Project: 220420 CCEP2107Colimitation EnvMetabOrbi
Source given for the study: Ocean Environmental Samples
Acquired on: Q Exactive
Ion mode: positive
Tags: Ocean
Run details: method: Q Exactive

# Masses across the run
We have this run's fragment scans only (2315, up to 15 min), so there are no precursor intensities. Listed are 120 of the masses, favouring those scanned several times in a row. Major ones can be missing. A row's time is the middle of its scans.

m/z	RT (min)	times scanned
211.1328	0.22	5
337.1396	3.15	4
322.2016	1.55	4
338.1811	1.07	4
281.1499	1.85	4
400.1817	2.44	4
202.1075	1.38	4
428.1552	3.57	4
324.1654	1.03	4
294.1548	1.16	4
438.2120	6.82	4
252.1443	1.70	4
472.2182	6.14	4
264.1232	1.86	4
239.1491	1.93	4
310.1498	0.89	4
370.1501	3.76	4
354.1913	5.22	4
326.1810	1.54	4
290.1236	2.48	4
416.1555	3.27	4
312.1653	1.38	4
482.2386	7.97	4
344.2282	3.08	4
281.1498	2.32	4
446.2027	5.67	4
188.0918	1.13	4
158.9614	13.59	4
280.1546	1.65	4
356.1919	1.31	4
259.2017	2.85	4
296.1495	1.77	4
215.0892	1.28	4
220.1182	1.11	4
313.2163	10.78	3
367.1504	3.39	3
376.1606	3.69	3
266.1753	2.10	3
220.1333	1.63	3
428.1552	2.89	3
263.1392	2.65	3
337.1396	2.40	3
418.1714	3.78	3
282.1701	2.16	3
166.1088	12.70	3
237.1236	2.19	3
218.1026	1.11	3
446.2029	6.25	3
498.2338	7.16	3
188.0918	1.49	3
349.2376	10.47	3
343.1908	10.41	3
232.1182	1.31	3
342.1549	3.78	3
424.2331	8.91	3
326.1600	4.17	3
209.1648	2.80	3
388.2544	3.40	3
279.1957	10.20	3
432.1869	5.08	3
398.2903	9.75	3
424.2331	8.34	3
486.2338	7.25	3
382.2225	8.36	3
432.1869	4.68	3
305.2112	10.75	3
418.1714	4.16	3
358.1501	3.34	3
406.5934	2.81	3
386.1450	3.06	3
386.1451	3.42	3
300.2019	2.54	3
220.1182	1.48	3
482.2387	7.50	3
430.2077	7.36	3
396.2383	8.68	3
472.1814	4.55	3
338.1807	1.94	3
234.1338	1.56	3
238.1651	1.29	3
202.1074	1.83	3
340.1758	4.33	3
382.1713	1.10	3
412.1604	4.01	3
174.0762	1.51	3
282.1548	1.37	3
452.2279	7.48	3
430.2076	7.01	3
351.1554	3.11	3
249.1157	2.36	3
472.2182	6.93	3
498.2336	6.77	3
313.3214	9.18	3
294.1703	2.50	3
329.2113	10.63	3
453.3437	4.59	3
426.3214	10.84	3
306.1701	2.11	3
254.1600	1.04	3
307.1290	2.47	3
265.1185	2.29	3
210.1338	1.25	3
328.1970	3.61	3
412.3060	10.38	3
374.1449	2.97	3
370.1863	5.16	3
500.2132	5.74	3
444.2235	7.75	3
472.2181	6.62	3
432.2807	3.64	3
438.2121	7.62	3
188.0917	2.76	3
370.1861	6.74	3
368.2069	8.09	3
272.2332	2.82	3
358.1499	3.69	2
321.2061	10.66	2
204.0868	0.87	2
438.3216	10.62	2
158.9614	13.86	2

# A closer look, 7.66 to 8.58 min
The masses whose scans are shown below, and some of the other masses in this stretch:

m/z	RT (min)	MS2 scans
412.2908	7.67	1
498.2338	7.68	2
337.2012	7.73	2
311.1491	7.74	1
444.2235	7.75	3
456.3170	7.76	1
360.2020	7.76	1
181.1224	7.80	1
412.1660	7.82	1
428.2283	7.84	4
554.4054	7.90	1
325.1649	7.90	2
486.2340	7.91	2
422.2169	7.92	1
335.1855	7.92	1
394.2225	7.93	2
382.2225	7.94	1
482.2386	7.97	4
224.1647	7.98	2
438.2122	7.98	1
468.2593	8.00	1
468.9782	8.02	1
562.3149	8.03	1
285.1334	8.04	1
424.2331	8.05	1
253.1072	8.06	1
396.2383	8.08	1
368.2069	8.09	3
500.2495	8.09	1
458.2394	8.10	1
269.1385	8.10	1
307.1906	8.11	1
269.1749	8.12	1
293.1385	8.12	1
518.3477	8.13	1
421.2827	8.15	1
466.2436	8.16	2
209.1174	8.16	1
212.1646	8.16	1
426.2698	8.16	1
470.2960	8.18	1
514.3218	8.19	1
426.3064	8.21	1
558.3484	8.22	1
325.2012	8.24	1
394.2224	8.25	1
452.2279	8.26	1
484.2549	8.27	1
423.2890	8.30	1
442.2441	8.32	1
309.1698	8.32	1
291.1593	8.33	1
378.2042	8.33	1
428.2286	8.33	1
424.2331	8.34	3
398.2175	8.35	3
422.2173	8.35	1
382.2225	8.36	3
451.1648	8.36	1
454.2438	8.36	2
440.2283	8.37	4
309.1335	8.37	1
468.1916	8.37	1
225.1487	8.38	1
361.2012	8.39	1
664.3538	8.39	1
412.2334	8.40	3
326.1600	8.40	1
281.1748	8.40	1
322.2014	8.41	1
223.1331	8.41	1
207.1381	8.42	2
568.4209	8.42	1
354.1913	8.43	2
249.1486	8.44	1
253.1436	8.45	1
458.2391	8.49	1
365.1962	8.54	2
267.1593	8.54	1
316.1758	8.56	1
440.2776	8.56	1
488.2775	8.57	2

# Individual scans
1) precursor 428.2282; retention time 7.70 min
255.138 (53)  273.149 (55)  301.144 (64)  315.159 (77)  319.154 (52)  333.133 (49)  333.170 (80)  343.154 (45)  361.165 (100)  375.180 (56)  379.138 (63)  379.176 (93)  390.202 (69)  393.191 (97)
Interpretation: Ion C21H34NO8+, likely [M+NH4]+ of C21H30O8; structure open. Confidence 0.96.

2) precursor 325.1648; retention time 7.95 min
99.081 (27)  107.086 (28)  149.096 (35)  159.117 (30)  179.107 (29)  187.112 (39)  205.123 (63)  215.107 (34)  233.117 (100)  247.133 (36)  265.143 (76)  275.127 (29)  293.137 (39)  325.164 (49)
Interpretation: Ion C17H25O6+, likely [M+H]+ of C17H24O6; structure open. Confidence 0.84.

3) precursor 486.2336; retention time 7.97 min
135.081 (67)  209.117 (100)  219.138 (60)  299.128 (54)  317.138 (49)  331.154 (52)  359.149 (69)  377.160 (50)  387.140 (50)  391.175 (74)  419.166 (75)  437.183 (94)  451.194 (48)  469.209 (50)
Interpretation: Ion C23H36NO10+, likely [M+NH4]+ of C23H32O10; structure open. Confidence 0.95.

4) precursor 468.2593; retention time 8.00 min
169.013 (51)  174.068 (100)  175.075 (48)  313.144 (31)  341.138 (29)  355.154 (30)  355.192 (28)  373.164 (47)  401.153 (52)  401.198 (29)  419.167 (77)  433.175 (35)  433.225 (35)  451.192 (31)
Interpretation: Ion formula C24H38NO8+; adduct and structure open. Confidence 0.96.

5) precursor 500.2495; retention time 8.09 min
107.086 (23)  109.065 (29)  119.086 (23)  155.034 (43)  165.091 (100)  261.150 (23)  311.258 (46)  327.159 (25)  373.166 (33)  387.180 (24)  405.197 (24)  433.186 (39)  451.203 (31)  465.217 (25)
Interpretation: Ion C24H38NO10+, likely [M+NH4]+ of C24H34O10; structure open. Confidence 0.97.

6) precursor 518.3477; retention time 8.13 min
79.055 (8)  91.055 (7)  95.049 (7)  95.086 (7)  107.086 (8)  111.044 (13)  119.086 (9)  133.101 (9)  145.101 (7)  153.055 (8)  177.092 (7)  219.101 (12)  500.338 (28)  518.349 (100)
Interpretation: Ion formula C30H48NO6+; adduct and structure open. Confidence 0.98.

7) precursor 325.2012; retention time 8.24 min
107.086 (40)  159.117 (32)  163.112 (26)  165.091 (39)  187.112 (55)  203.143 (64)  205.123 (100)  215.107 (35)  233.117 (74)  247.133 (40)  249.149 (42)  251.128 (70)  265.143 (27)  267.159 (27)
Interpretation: Ion formula C18H29O5+; adduct and structure open. Confidence 0.99.

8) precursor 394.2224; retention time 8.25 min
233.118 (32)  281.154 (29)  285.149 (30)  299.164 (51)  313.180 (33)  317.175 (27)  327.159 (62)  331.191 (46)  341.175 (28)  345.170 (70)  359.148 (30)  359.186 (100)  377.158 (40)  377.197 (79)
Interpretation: Ion C21H32NO6+, likely [M+NH4]+ of C21H28O6; structure open. Confidence 0.96.

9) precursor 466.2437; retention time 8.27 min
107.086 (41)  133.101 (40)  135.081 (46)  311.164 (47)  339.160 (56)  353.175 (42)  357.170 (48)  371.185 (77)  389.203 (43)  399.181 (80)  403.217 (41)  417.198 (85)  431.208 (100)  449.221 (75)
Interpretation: Ion C24H36NO8+, likely [M+NH4]+ of C24H32O8; structure open. Confidence 0.96.

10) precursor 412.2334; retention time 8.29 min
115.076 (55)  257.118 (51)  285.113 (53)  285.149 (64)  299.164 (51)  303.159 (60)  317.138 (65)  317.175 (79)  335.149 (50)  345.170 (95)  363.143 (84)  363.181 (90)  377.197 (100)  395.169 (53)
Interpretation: Ion C21H34NO7+, likely [M+NH4]+ of C21H30O7; structure open. Confidence 0.96.

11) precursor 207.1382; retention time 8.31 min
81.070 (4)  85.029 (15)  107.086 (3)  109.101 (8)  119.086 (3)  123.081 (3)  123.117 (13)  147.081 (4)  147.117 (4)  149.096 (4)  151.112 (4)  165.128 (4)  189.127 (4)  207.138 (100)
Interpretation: Ion formula C13H19O2+; adduct and structure open. Confidence 0.99.

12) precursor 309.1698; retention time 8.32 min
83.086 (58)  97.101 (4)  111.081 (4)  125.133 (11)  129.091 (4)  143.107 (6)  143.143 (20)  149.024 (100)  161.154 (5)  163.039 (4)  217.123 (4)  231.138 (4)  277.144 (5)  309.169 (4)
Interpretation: Ion formula C17H25O5+; adduct and structure open. Confidence 1.00.

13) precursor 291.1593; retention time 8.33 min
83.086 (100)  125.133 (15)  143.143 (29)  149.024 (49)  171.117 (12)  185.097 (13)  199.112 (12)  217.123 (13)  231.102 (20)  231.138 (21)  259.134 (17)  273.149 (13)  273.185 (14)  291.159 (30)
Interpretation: Ion formula C17H23O4+; adduct and structure open. Confidence 1.00.

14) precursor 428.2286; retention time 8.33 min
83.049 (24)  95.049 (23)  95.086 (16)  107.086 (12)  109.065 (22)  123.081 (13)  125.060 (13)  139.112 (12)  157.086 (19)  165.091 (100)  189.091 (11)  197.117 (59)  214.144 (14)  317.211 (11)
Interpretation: Ion C21H34NO8+, likely [M+NH4]+ of C21H30O8; structure open. Confidence 0.97.

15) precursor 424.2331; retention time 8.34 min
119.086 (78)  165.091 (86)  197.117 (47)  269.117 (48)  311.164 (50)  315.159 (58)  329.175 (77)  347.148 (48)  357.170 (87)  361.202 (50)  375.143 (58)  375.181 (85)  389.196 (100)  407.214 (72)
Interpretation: Ion C22H34NO7+, likely [M+NH4]+ of C22H30O7; structure open. Confidence 0.95.

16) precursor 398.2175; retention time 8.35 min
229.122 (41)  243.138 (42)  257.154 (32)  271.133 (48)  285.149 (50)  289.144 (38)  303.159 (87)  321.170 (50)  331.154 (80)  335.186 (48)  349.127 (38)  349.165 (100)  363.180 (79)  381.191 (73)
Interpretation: Ion C20H32NO7+, likely [M+NH4]+ of C20H28O7; structure open. Confidence 0.99.

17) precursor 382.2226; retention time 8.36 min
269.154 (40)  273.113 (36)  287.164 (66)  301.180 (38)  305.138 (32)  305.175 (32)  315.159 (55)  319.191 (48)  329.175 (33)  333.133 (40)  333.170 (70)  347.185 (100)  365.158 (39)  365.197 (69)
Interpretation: Ion C20H32NO6+, likely [M+NH4]+ of C20H28O6; structure open. Confidence 0.97.

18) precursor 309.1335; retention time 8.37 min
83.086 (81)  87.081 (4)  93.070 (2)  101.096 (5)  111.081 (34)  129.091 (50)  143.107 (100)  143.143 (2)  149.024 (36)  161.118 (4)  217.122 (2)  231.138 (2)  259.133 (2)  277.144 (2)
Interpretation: Ion C16H21O6+, likely [M+H]+ of C16H20O6; structure open. Confidence 1.00.

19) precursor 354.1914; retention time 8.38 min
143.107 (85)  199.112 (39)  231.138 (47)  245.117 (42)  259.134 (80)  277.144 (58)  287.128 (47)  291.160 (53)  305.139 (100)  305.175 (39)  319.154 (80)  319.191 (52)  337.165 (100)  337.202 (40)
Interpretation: Ion C18H28NO6+, likely [M+NH4]+ of C18H24O6; structure open. Confidence 0.90.

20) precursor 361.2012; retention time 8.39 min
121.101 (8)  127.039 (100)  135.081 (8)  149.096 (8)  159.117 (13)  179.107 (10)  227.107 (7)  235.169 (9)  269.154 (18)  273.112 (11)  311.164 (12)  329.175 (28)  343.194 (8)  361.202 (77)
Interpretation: Ion formula C21H29O5+; adduct and structure open. Confidence 1.00.

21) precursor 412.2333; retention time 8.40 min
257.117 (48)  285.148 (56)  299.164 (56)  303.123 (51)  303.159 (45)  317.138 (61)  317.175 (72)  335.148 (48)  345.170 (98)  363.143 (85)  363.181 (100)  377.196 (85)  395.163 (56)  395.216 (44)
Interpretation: Ion C21H34NO7+, likely [M+NH4]+ of C21H30O7; structure open. Confidence 0.96.

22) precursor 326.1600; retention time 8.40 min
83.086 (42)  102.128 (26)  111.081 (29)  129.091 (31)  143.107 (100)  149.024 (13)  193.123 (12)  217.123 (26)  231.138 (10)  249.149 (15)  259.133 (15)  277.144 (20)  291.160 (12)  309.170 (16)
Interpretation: Appears at about the same time as scan 18, and the two masses fit one molecule, C16H20O6, as [M+H]+ there and [M+NH4]+ here. So this ion is probably C16H24NO6+.

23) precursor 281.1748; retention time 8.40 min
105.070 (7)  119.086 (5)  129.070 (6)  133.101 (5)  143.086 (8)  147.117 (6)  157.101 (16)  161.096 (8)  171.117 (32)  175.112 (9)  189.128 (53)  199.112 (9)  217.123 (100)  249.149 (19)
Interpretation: Ion C16H25O4+, likely [M+H]+ of C16H24O4; structure open. Confidence 0.97.

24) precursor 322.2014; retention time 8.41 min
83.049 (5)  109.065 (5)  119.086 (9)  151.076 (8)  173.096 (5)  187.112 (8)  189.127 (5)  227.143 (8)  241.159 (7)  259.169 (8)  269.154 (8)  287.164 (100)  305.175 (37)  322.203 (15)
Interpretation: Ion C18H28NO4+, likely [M+NH4]+ of C18H24O4; structure open. Confidence 0.96.
Structure candidates for C18H24O4 [M+NH4]+, most likely first: CC1=CC(=O)C(C)(CCC(=O)O)C2C3CC4CC12CC4(C)O3, p=0.14; CC(C=CC1(O)C(C)=C(C2CC2)C(=O)CC1(C)C)=CC(=O)O, p=0.13; C=CCC1=C(C)C(O)(C=CC(C)=CC(=O)O)C(C)(C)CC1=O, p=0.06; CC12CCC34CC3(CC(=O)O)C(=O)CCC4C1(C)CCC2=O, p=0.06; other, p=0.61

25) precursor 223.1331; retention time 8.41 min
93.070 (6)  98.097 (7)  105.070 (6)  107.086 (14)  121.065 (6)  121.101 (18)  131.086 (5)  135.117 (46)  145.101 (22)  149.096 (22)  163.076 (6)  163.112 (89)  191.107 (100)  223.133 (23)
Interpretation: Ion formula C13H19O3+; adduct and structure open. Confidence 1.00.

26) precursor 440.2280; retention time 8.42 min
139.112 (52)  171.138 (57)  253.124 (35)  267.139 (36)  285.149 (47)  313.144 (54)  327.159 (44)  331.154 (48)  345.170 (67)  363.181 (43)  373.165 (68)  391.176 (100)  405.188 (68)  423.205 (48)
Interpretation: Ion C22H34NO8+, likely [M+NH4]+ of C22H30O8; structure open. Confidence 0.92.

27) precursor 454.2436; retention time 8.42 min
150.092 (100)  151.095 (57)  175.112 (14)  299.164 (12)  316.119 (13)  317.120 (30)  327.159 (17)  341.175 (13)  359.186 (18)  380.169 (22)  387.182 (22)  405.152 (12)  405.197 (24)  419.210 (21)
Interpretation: Ion formula C23H36NO8+; adduct and structure open. Confidence 0.98.

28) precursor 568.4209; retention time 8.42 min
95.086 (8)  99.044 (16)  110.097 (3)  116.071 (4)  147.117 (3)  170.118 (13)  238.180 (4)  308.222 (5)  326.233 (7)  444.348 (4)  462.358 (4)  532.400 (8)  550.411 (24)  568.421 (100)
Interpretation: Ion formula C32H58NO7+; adduct and structure open. Confidence 0.99.

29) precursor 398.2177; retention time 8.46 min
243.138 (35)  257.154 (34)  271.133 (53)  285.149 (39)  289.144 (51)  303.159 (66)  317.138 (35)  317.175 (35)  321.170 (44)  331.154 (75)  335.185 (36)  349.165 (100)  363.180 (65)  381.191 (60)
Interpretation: Ion C20H32NO7+, likely [M+NH4]+ of C20H28O7; structure open. Confidence 0.98.

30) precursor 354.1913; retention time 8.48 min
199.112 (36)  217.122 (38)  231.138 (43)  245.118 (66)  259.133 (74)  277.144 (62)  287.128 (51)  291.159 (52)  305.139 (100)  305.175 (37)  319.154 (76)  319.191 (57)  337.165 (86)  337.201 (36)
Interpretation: Ion formula C18H28NO6+; adduct and structure open. Confidence 1.00.

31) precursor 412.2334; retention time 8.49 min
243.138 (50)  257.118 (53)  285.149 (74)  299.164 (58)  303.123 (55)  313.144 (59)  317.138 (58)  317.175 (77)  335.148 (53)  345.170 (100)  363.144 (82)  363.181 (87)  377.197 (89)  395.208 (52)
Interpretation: Ion C21H34NO7+, likely [M+NH4]+ of C21H30O7; structure open. Confidence 0.96.

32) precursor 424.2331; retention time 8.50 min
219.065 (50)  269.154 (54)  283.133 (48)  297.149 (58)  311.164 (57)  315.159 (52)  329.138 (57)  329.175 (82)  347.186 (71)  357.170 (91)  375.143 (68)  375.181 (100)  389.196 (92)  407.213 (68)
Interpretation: Ion C22H34NO7+, likely [M+NH4]+ of C22H30O7; structure open. Confidence 0.96.

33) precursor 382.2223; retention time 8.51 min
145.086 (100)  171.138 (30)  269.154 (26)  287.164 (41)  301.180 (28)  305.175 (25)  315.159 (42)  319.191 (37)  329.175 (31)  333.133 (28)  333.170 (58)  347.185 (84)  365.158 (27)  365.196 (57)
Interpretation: Ion C20H32NO6+, likely [M+NH4]+ of C20H28O6; structure open. Confidence 0.95.

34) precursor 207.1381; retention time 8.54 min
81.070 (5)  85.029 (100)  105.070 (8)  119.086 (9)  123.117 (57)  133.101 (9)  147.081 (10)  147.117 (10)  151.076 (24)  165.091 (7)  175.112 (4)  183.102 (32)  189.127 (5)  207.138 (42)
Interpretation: Ion formula C13H19O2+; adduct and structure open. Confidence 1.00.

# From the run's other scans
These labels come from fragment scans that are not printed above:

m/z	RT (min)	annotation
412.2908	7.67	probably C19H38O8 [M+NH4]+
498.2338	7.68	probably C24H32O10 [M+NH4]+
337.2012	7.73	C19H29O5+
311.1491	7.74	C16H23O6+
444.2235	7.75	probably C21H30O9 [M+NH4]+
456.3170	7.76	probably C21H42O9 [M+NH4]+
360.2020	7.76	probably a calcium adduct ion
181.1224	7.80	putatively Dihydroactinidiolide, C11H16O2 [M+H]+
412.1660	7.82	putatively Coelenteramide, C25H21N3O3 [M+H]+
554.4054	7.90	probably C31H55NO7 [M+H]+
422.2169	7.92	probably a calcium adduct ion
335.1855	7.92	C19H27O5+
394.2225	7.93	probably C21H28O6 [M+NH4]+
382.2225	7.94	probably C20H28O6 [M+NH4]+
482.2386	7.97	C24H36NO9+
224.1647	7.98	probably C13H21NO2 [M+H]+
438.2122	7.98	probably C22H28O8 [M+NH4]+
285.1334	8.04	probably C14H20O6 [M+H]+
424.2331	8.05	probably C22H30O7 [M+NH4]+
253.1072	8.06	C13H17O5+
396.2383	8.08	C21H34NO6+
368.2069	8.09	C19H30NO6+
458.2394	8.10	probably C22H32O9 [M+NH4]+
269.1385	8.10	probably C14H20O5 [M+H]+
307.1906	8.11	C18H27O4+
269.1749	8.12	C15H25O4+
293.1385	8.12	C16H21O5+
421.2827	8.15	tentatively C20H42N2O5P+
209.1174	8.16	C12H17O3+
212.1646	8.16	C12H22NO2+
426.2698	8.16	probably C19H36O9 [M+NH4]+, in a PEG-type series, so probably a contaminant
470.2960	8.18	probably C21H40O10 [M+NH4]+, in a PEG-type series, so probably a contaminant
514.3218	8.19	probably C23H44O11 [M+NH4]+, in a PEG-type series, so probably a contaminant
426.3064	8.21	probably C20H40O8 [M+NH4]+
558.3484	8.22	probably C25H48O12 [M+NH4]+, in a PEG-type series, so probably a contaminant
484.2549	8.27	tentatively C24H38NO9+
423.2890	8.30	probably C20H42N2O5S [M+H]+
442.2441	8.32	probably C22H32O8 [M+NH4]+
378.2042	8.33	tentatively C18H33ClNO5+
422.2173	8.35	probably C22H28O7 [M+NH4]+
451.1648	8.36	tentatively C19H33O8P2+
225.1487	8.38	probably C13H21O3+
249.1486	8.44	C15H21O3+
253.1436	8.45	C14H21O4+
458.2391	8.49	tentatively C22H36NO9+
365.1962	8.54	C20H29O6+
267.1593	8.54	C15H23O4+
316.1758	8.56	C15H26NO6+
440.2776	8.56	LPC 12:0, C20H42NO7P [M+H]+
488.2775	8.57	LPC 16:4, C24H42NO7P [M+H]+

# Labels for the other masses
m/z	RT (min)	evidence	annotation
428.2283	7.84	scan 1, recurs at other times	probably C21H30O8 [M+NH4]+ (perhaps background, or a peak's tail)
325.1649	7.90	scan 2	probably C17H24O6 [M+H]+
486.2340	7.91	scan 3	probably C23H32O10 [M+NH4]+
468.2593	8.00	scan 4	C24H38NO8+
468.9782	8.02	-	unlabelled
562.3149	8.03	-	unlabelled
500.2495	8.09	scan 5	probably C24H34O10 [M+NH4]+
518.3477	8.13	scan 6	C30H48NO6+
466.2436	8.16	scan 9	probably C24H32O8 [M+NH4]+
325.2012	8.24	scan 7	C18H29O5+
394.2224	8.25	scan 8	probably C21H28O6 [M+NH4]+
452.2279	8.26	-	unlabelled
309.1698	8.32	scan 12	C17H25O5+
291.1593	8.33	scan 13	C17H23O4+
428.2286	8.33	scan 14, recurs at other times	probably C21H30O8 [M+NH4]+ (perhaps background, or a peak's tail)
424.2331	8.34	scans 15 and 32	probably C22H30O7 [M+NH4]+
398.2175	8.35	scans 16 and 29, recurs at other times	probably C20H28O7 [M+NH4]+ (perhaps background, or a peak's tail)
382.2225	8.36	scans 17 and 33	probably C20H28O6 [M+NH4]+
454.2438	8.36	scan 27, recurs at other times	C23H36NO8+ (perhaps background, or a peak's tail)
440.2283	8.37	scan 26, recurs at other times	probably C22H30O8 [M+NH4]+ (perhaps background, or a peak's tail)
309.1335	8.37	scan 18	probably C16H20O6 [M+H]+
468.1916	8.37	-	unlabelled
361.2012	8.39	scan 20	C21H29O5+
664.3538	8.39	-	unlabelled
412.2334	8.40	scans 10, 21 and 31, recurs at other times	probably C21H30O7 [M+NH4]+ (perhaps background, or a peak's tail)
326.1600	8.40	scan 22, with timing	probably [M+NH4]+ of the molecule that gives 309.1335 (C16H20O6)
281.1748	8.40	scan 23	probably C16H24O4 [M+H]+
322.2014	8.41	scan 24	probably C18H24O4 [M+NH4]+
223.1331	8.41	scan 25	C13H19O3+
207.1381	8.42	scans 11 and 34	C13H19O2+
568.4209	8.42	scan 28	C32H58NO7+
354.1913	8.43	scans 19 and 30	probably C18H24O6 [M+NH4]+

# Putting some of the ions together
- At 8.37 min, 2 masses probably come from one molecule, C16H20O6: 309.1335 [M+H]+ and 326.1600 [M+NH4]+.